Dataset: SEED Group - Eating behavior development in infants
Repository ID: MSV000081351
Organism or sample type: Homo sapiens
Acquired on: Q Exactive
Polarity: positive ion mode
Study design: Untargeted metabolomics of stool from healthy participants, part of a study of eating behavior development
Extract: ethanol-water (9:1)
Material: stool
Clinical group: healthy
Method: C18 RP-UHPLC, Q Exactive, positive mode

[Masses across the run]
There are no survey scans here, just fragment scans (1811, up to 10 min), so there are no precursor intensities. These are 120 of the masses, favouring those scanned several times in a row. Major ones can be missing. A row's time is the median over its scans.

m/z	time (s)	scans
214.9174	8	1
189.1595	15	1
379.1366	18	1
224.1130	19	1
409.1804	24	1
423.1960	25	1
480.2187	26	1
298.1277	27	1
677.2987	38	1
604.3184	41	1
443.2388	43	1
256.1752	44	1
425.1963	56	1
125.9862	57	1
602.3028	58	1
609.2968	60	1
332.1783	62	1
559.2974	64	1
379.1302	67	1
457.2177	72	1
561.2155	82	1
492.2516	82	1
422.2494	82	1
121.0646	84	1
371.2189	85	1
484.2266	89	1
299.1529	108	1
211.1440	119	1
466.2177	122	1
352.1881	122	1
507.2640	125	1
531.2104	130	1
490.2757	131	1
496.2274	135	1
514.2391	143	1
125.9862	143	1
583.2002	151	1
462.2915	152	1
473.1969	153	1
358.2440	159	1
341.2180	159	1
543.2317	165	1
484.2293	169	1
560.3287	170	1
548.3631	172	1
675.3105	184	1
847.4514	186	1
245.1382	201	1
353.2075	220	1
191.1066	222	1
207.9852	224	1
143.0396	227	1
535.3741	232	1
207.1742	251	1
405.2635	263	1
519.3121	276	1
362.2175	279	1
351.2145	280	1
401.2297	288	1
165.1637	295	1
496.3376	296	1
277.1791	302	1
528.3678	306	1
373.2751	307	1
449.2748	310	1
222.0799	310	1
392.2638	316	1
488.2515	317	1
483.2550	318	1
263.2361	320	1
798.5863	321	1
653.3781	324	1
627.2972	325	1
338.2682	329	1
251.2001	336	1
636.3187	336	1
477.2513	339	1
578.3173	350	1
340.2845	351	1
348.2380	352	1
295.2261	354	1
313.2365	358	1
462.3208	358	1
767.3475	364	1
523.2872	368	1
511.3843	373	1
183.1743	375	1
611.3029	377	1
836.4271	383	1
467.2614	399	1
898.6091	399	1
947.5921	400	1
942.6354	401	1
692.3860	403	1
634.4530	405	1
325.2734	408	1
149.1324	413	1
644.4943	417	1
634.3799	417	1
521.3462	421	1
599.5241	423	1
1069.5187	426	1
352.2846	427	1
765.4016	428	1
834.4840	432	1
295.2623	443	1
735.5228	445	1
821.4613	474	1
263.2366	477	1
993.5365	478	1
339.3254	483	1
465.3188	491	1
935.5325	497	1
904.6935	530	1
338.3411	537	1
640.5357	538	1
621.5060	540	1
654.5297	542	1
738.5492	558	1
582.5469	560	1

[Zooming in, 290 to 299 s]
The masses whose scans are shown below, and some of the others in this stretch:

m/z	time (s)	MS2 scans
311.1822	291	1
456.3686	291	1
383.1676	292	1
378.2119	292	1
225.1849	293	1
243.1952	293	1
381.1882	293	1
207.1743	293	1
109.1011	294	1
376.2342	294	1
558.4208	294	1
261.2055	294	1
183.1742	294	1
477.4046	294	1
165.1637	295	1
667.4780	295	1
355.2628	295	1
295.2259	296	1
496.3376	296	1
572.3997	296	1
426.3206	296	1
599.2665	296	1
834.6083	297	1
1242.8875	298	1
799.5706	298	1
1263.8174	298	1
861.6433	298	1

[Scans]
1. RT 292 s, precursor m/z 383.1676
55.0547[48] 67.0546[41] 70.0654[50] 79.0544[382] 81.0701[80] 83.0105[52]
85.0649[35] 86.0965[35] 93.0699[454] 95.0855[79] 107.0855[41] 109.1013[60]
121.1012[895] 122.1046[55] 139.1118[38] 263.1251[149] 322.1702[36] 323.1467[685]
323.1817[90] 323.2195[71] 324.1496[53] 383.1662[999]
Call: C17H28NaO8+; most likely C17H28O8 as [M+Na]+. No structure assigned. Confidence 0.96. Class: Carboxylic acids and derivatives.
Peak formulas, by exact mass:
- 55.0547: C4H7+
- 67.0546: C5H7+
- 79.0544: C6H7+
- 81.0701: C6H9+
- 83.0105: C2H4NaO2+
- 93.0699: C7H9+
- 95.0855: C7H11+
- 107.0855: C8H11+
- 109.1013: C8H13+
- 139.1118: C9H15O+
- 263.1251: C13H20NaO4+
- 323.1467: C15H24NaO6+
- 383.1662: C17H28NaO8+ (precursor)
Chance of each structure for C17H28O8 [M+Na]+:
- 4,6,8-triacetyloxynonan-2-yl acetate, CC(=O)OC(C)CC(CC(CC(C)OC(C)=O)OC(C)=O)OC(C)=O (0.06)
- [(2R,3R,4R,5S)-3,4,5-triacetyloxynonan-2-yl] acetate, CCCCC(OC(C)=O)C(OC(C)=O)C(OC(C)=O)C(C)OC(C)=O (0.04)
- not listed (0.90)

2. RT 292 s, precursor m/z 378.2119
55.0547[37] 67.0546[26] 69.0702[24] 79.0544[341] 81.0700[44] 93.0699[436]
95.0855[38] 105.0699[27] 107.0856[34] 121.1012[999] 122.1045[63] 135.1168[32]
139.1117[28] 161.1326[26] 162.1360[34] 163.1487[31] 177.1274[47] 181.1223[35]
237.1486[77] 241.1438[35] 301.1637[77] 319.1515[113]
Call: Appears at about the same time as scan 1, and together they fit one molecule, C17H28O8, as [M+Na]+ there and [M+NH4]+ here. So this ion is probably C17H32NO8+.
Peak formulas, by exact mass:
- 79.0544: C6H7+
- 81.0700: C6H9+
- 93.0699: C7H9+
- 177.1274: C12H17O+
- 237.1486: C14H21O3+
- 301.1637: C15H25O6+
Chance of each structure for C17H28O8 [M+NH4]+:
- 4,6,8-triacetyloxynonan-2-yl acetate, CC(=O)OC(C)CC(CC(CC(C)OC(C)=O)OC(C)=O)OC(C)=O (0.21)
- [5-acetyloxy-3,3-bis(2-acetyloxyethyl)pentyl] acetate, CC(=O)OCCC(CCOC(C)=O)(CCOC(C)=O)CCOC(C)=O (0.14)
- [(2R,3R,4R,5S)-3,4,5-triacetyloxynonan-2-yl] acetate, CCCCC(OC(C)=O)C(OC(C)=O)C(OC(C)=O)C(C)OC(C)=O (0.06)
- not listed (0.59)

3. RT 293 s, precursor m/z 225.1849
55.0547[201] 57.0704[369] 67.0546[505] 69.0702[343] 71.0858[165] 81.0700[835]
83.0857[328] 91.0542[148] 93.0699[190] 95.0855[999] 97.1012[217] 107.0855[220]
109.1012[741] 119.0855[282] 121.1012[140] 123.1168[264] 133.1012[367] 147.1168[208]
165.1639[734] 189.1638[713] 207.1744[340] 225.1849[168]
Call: The ion is C14H25O2+. Confidence 1.00.
Peak formulas, by exact mass:
- 55.0547: C4H7+
- 57.0704: C4H9+
- 67.0546: C5H7+
- 69.0702: C5H9+
- 71.0858: C5H11+
- 81.0700: C6H9+
- 83.0857: C6H11+
- 91.0542: C7H7+
- 93.0699: C7H9+
- 95.0855: C7H11+
- 97.1012: C7H13+
- 107.0855: C8H11+
- 109.1012: C8H13+
- 119.0855: C9H11+
- 123.1168: C9H15+
- 147.1168: C11H15+
- 165.1639: C12H21+
- 189.1638: C14H21+
- 207.1744: C14H23O+
- 225.1849: C14H25O2+ (precursor)

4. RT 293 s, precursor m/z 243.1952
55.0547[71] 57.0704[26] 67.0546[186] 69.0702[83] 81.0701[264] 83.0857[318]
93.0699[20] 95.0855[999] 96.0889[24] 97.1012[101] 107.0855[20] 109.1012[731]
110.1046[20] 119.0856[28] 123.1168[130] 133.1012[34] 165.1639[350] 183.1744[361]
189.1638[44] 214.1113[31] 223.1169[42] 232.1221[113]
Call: The ion is C14H27O3+. Confidence 1.00.
Peak formulas, by exact mass:
- 55.0547: C4H7+
- 67.0546: C5H7+
- 69.0702: C5H9+
- 81.0701: C6H9+
- 83.0857: C6H11+
- 95.0855: C7H11+
- 97.1012: C7H13+
- 109.1012: C8H13+
- 123.1168: C9H15+
- 165.1639: C12H21+
- 183.1744: C12H23O+
- 189.1638: C14H21+

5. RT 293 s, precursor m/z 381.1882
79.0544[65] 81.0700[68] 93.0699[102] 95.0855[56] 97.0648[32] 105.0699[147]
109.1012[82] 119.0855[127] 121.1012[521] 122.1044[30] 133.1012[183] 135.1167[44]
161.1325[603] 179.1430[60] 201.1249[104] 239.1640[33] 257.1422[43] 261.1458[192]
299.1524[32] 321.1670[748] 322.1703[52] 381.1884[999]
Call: C18H30NaO7+; most likely C18H30O7 as [M+Na]+. No structure assigned. Confidence 0.99.
Peak formulas, by exact mass:
- 79.0544: C6H7+
- 81.0700: C6H9+
- 93.0699: C7H9+
- 95.0855: C7H11+
- 97.0648: C6H9O+
- 105.0699: C8H9+
- 109.1012: C8H13+
- 119.0855: C9H11+
- 133.1012: C10H13+
- 135.1167: C10H15+
- 161.1325: C12H17+
- 179.1430: C12H19O+
- 201.1249: C12H18NaO+
- 239.1640: C14H23O3+
- 261.1458: C14H22NaO3+
- 321.1670: C16H26NaO5+
- 381.1884: C18H30NaO7+ (precursor)

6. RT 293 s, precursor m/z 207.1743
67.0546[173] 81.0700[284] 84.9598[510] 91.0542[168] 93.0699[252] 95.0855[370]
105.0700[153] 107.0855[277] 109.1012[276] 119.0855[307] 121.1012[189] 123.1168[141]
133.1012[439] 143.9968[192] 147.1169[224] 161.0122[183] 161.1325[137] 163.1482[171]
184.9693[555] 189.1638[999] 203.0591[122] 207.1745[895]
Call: The ion is C14H23O+. Confidence 1.00.
Peak formulas, by exact mass:
- 67.0546: C5H7+
- 81.0700: C6H9+
- 91.0542: C7H7+
- 93.0699: C7H9+
- 95.0855: C7H11+
- 105.0700: C8H9+
- 107.0855: C8H11+
- 109.1012: C8H13+
- 119.0855: C9H11+
- 123.1168: C9H15+
- 133.1012: C10H13+
- 147.1169: C11H15+
- 161.1325: C12H17+
- 163.1482: C12H19+
- 189.1638: C14H21+
- 207.1745: C14H23O+ (precursor)

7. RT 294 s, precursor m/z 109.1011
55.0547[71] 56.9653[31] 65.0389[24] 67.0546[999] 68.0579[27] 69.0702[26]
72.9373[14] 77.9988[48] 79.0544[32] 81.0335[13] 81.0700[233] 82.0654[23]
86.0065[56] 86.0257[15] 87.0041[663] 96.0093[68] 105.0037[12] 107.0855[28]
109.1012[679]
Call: The ion is C8H13+. Confidence 1.00.
Peak formulas, by exact mass:
- 55.0547: C4H7+
- 67.0546: C5H7+
- 81.0700: C6H9+
- 109.1012: C8H13+ (precursor)

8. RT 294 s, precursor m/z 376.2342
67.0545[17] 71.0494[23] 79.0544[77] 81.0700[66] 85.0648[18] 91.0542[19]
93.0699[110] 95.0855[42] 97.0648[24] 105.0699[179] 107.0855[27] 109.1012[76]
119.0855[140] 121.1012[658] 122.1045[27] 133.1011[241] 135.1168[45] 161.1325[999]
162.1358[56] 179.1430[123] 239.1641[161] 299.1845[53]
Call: Elutes with scan 5, and the two masses fit one molecule, C18H30O7, as [M+Na]+ there and [M+NH4]+ here. That would make the ion C18H34NO7+.
Peak formulas, by exact mass:
- 79.0544: C6H7+
- 81.0700: C6H9+
- 93.0699: C7H9+
- 95.0855: C7H11+
- 105.0699: C8H9+
- 109.1012: C8H13+
- 119.0855: C9H11+
- 133.1011: C10H13+
- 135.1168: C10H15+
- 161.1325: C12H17+
- 179.1430: C12H19O+
- 239.1641: C14H23O3+
- 299.1845: C16H27O5+

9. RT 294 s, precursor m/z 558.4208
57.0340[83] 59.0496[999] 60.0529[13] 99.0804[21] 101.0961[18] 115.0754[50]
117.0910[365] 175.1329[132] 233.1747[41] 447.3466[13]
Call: C27H56O10, seen as [M+NH4]+; assigned to PPG (9), CC(O)COC(C)COC(C)COC(C)COC(C)COC(C)COC(C)COC(C)COC(C)CO. Confidence 0.97. Class: Organooxygen compounds.
Peak formulas, by exact mass:
- 57.0340: C3H5O+
- 59.0496: C3H7O+
- 115.0754: C6H11O2+
- 117.0910: C6H13O2+
- 175.1329: C9H19O3+
- 233.1747: C12H25O4+
Chance of each structure for C27H56O10 [M+NH4]+:
- PPG (9), CC(O)COC(C)COC(C)COC(C)COC(C)COC(C)COC(C)COC(C)COC(C)CO (0.97)
- not listed (0.03)

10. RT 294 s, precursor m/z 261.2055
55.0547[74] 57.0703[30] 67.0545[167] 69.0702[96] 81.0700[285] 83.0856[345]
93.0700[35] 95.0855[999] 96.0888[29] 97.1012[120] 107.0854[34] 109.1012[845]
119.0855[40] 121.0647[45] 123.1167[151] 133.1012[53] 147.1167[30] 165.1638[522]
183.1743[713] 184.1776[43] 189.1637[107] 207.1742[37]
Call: Best ion formula, uncertain: C14H29O4+. Another ion of the same compound would help confirm this. Confidence 0.81.
Peak formulas, by exact mass:
- 55.0547: C4H7+
- 67.0545: C5H7+
- 69.0702: C5H9+
- 81.0700: C6H9+
- 83.0856: C6H11+
- 95.0855: C7H11+
- 97.1012: C7H13+
- 109.1012: C8H13+
- 119.0855: C9H11+
- 121.0647: C8H9O+
- 123.1167: C9H15+
- 133.1012: C10H13+
- 165.1638: C12H21+
- 183.1743: C12H23O+
- 189.1637: C14H21+

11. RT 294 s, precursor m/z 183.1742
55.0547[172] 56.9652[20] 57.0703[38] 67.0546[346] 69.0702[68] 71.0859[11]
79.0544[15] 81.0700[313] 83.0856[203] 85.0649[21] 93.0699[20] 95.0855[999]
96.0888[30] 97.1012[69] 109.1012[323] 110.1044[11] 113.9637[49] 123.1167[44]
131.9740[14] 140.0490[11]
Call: The ion is C12H23O+. Confidence 1.00.
Peak formulas, by exact mass:
- 55.0547: C4H7+
- 67.0546: C5H7+
- 69.0702: C5H9+
- 81.0700: C6H9+
- 83.0856: C6H11+
- 95.0855: C7H11+
- 97.1012: C7H13+
- 109.1012: C8H13+
- 123.1167: C9H15+

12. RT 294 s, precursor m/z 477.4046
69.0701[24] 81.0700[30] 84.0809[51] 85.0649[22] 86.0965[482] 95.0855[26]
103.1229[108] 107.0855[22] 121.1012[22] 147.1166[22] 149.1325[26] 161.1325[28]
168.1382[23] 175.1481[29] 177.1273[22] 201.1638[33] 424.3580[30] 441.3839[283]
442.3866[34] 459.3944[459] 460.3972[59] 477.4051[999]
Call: C29H53N2O3+; most likely C29H52N2O3 as [M+H]+. No structure assigned. Confidence 0.95. Class: Steroids and steroid derivatives.
Peak formulas, by exact mass:
- 69.0701: C5H9+
- 81.0700: C6H9+
- 84.0809: C5H10N+
- 85.0649: C5H9O+
- 86.0965: C5H12N+
- 95.0855: C7H11+
- 103.1229: C5H15N2+
- 107.0855: C8H11+
- 147.1166: C11H15+
- 149.1325: C11H17+
- 161.1325: C12H17+
- 168.1382: C10H18NO+
- 175.1481: C13H19+
- 177.1273: C12H17O+
- 201.1638: C15H21+
- 424.3580: C29H46NO+
- 441.3839: C29H49N2O+
- 459.3944: C29H51N2O2+
- 477.4051: C29H53N2O3+ (precursor)
Chance of each structure for C29H52N2O3 [M+H]+:
- CC(CCC(=O)NCCCCCN)C1CCC2C3CC(O)C4CC(O)CCC4(C)C3CCC12C (in silico) (0.19)
- not listed (0.81)

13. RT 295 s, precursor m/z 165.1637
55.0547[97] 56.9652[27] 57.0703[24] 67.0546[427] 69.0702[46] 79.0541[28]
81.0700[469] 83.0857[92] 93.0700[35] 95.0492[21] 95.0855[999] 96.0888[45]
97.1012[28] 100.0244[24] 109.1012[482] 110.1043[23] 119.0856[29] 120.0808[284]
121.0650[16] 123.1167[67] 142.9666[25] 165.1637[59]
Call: Precursor loses C4H8 to 109.1012. Candidate ion formulas, none certain: C12H21+, score 0.86. If C12H21+: fragment formulas: 123.1167 C9H15+, 109.1012 C8H13+, 95.0855 C7H11+, 83.0857 C6H11+, 81.0700 C6H9+, 69.0702 C5H9+, 67.0546 C5H7+, 55.0547 C4H7+. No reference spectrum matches.

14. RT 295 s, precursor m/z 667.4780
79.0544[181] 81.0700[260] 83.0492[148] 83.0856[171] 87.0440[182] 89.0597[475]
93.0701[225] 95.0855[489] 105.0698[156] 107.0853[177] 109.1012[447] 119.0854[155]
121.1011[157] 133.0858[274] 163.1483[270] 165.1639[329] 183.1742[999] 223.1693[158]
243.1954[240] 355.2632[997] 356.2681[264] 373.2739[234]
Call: Small ions: 165.1639 C12H21+, 163.1483 C12H19+, 133.0858 C6H13O3+, 119.0854 C9H11+, 109.1012 C8H13+, 107.0853 C8H11+, 105.0698 C8H9+, 95.0855 C7H11+, 93.0701 C7H9+, 89.0597 C4H9O2+, 87.0440 C4H7O2+, 83.0856 C6H11+, 83.0492 C5H7O+, 81.0700 C6H9+, 79.0544 C6H7+. No confident formula. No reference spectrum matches.

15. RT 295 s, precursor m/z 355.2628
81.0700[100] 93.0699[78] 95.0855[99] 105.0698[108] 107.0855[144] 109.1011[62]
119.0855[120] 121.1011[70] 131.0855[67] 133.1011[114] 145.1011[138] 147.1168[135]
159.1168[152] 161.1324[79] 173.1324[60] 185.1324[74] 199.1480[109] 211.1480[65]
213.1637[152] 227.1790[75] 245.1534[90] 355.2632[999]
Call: The ion is C24H35O2+. Confidence 1.00. Class: Steroids and steroid derivatives.
Peak formulas, by exact mass:
- 81.0700: C6H9+
- 93.0699: C7H9+
- 95.0855: C7H11+
- 105.0698: C8H9+
- 107.0855: C8H11+
- 109.1011: C8H13+
- 119.0855: C9H11+
- 131.0855: C10H11+
- 133.1011: C10H13+
- 145.1011: C11H13+
- 147.1168: C11H15+
- 159.1168: C12H15+
- 161.1324: C12H17+
- 173.1324: C13H17+
- 185.1324: C14H17+
- 199.1480: C15H19+
- 211.1480: C16H19+
- 213.1637: C16H21+
- 227.1790: C17H23+
- 245.1534: C16H21O2+
- 355.2632: C24H35O2+ (precursor)

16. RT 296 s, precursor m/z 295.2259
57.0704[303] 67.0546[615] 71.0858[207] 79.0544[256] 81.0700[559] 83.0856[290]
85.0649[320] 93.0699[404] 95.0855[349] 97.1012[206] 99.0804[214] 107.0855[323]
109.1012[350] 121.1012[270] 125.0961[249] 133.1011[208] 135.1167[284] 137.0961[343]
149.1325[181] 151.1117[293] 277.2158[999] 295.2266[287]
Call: The ion is C18H31O3+. Confidence 1.00.
Peak formulas, by exact mass:
- 57.0704: C4H9+
- 67.0546: C5H7+
- 71.0858: C5H11+
- 79.0544: C6H7+
- 81.0700: C6H9+
- 83.0856: C6H11+
- 85.0649: C5H9O+
- 93.0699: C7H9+
- 95.0855: C7H11+
- 97.1012: C7H13+
- 99.0804: C6H11O+
- 107.0855: C8H11+
- 109.1012: C8H13+
- 125.0961: C8H13O+
- 133.1011: C10H13+
- 135.1167: C10H15+
- 137.0961: C9H13O+
- 149.1325: C11H17+
- 151.1117: C10H15O+
- 277.2158: C18H29O2+
- 295.2266: C18H31O3+ (precursor)

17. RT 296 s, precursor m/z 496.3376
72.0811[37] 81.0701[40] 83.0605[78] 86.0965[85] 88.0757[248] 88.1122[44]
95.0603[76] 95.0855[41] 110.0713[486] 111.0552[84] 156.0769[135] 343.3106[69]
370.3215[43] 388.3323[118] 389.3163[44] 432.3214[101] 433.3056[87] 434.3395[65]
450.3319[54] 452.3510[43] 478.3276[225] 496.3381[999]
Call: Best ion formula, uncertain: C26H46N3O6+. Confidence 0.87.
Peak formulas, by exact mass:
- 72.0811: C4H10N+
- 81.0701: C6H9+
- 83.0605: C4H7N2+
- 86.0965: C5H12N+
- 88.0757: C4H10NO+
- 88.1122: C5H14N+
- 95.0603: C5H7N2+
- 95.0855: C7H11+
- 110.0713: C5H8N3+
- 111.0552: C5H7N2O+
- 156.0769: C6H10N3O2+
- 343.3106: C23H39N2+
- 370.3215: C24H40N3+
- 388.3323: C24H42N3O+
- 389.3163: C24H41N2O2+
- 432.3214: C25H42N3O3+
- 433.3056: C25H41N2O4+
- 434.3395: C25H44N3O3+
- 450.3319: C25H44N3O4+
- 478.3276: C26H44N3O5+
- 496.3381: C26H46N3O6+ (precursor)

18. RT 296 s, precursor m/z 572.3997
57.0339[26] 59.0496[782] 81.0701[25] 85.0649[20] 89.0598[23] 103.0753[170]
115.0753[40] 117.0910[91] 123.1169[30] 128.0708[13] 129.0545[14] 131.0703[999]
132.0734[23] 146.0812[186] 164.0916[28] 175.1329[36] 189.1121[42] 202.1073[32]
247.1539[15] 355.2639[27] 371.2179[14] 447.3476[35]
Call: C27H58NO11+; most likely C27H54O11 as [M+NH4]+. No structure assigned. Confidence 0.97.
Peak formulas, by exact mass:
- 59.0496: C3H7O+
- 103.0753: C5H11O2+
- 115.0753: C6H11O2+
- 117.0910: C6H13O2+
- 131.0703: C6H11O3+
- 189.1121: C9H17O4+
Chance of each structure for C27H54O11 [M+NH4]+:
- CC(O)COC(C)COC(C)COC(C)COC(C)COC(C)COC(C)COC(C)COC(C)C(=O)O (in silico) (0.10)
- CC(O)COC(C)COC(C)COC(C)C(=O)OC(C)COC(C)COC(C)COC(C)COC(C)CO (0.08)
- CC(O)COC(C)COC(C)COC(C)COC(C)COC(C)COC(C)COC(C)COCCC(=O)O (0.07)
- not listed (0.75)

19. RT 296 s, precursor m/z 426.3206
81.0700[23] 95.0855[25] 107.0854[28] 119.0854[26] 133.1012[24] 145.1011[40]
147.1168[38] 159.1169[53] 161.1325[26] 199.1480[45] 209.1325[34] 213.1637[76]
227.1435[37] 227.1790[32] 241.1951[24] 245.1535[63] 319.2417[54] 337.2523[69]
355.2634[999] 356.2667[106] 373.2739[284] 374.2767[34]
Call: Level 2: cholic acid | C24H40O5 | [M+NH4]+ | CC(CCC(=O)O)C1CCC2C3C(O)CC4CC(O)CCC4(C)C3CC(O)C12C.
Peak formulas, by exact mass:
- 81.0700: C6H9+
- 95.0855: C7H11+
- 107.0854: C8H11+
- 119.0854: C9H11+
- 133.1012: C10H13+
- 145.1011: C11H13+
- 147.1168: C11H15+
- 159.1169: C12H15+
- 161.1325: C12H17+
- 199.1480: C15H19+
- 209.1325: C16H17+
- 213.1637: C16H21+
- 227.1435: C16H19O+
- 227.1790: C17H23+
- 337.2523: C24H33O+
- 355.2634: C24H35O2+
- 373.2739: C24H37O3+

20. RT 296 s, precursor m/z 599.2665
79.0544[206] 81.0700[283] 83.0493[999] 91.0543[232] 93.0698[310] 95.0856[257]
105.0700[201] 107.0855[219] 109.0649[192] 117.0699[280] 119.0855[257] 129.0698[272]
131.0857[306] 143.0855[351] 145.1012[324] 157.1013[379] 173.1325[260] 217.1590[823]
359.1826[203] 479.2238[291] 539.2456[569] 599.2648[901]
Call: Precursor loses C2H4O2 to 539.2456. Small ions: 173.1325 C13H17+, 157.1013 C12H13+, 145.1012 C11H13+, 143.0855 C11H11+, 131.0857 C10H11+, 129.0698 C10H9+, 119.0855 C9H11+, 117.0699 C9H9+, 109.0649 C7H9O+, 107.0855 C8H11+, 105.0700 C8H9+, 95.0856 C7H11+, 93.0698 C7H9+, 91.0543 C7H7+, 83.0493 C5H7O+, 81.0700 C6H9+, 79.0544 C6H7+. Candidate ion formulas, none certain: C27H44NaO13+, score 0.33. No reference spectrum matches.

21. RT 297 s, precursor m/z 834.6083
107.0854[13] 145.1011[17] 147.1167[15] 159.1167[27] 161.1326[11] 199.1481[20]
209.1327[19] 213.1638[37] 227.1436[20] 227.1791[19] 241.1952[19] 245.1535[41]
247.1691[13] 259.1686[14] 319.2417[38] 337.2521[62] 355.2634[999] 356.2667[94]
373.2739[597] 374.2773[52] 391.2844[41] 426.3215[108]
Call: Appears at about the same time as scan 19, and together they fit one molecule, C24H40O5, as [M+NH4]+ there and [2M+NH4]+ here. That would make the ion C48H84NO10+.
Peak formulas, by exact mass:
- 245.1535: C16H21O2+
- 337.2521: C24H33O+
- 355.2634: C24H35O2+
- 373.2739: C24H37O3+
- 391.2844: C24H39O4+
- 426.3215: C24H44NO5+

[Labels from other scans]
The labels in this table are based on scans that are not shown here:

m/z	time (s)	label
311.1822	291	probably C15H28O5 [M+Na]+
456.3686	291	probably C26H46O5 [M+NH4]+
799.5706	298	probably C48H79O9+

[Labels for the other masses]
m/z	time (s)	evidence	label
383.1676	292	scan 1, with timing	probably [M+Na]+ of the molecule that gives 378.2119 (C17H28O8)
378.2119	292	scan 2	probably C17H28O8 [M+NH4]+
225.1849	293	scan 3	C14H25O2+
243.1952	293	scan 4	C14H27O3+
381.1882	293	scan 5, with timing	probably [M+Na]+ of the molecule that gives 376.2342 (C18H30O7)
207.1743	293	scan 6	C14H23O+
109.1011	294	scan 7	C8H13+
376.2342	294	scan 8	probably C18H30O7 [M+NH4]+
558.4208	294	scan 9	PPG (9), C27H56O10 [M+NH4]+, usually a lab contaminant
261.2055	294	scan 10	tentatively C14H29O4+
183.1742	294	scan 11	C12H23O+
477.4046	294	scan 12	probably C29H52N2O3 [M+H]+
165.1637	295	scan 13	unknown
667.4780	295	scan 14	unknown
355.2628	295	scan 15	C24H35O2+
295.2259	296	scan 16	C18H31O3+
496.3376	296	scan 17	tentatively C26H46N3O6+
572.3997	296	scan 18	probably C27H54O11 [M+NH4]+
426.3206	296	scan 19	putatively cholic acid, C24H40O5 [M+NH4]+
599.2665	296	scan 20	unknown
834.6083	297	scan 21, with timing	probably [2M+NH4]+ of the molecule that gives 426.3206 (putatively cholic acid)
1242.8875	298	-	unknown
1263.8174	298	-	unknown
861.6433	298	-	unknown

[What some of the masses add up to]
- At 292 s, 2 masses probably come from one molecule, C17H28O8: 378.2119 [M+NH4]+ and 383.1676 [M+Na]+.
- At 294 s, 2 masses probably come from one molecule, C18H30O7: 376.2342 [M+NH4]+ and 381.1882 [M+Na]+.
- At 296 s, 2 masses probably come from one molecule, putatively cholic acid (C24H40O5): 426.3206 [M+NH4]+ and 834.6083 [2M+NH4]+.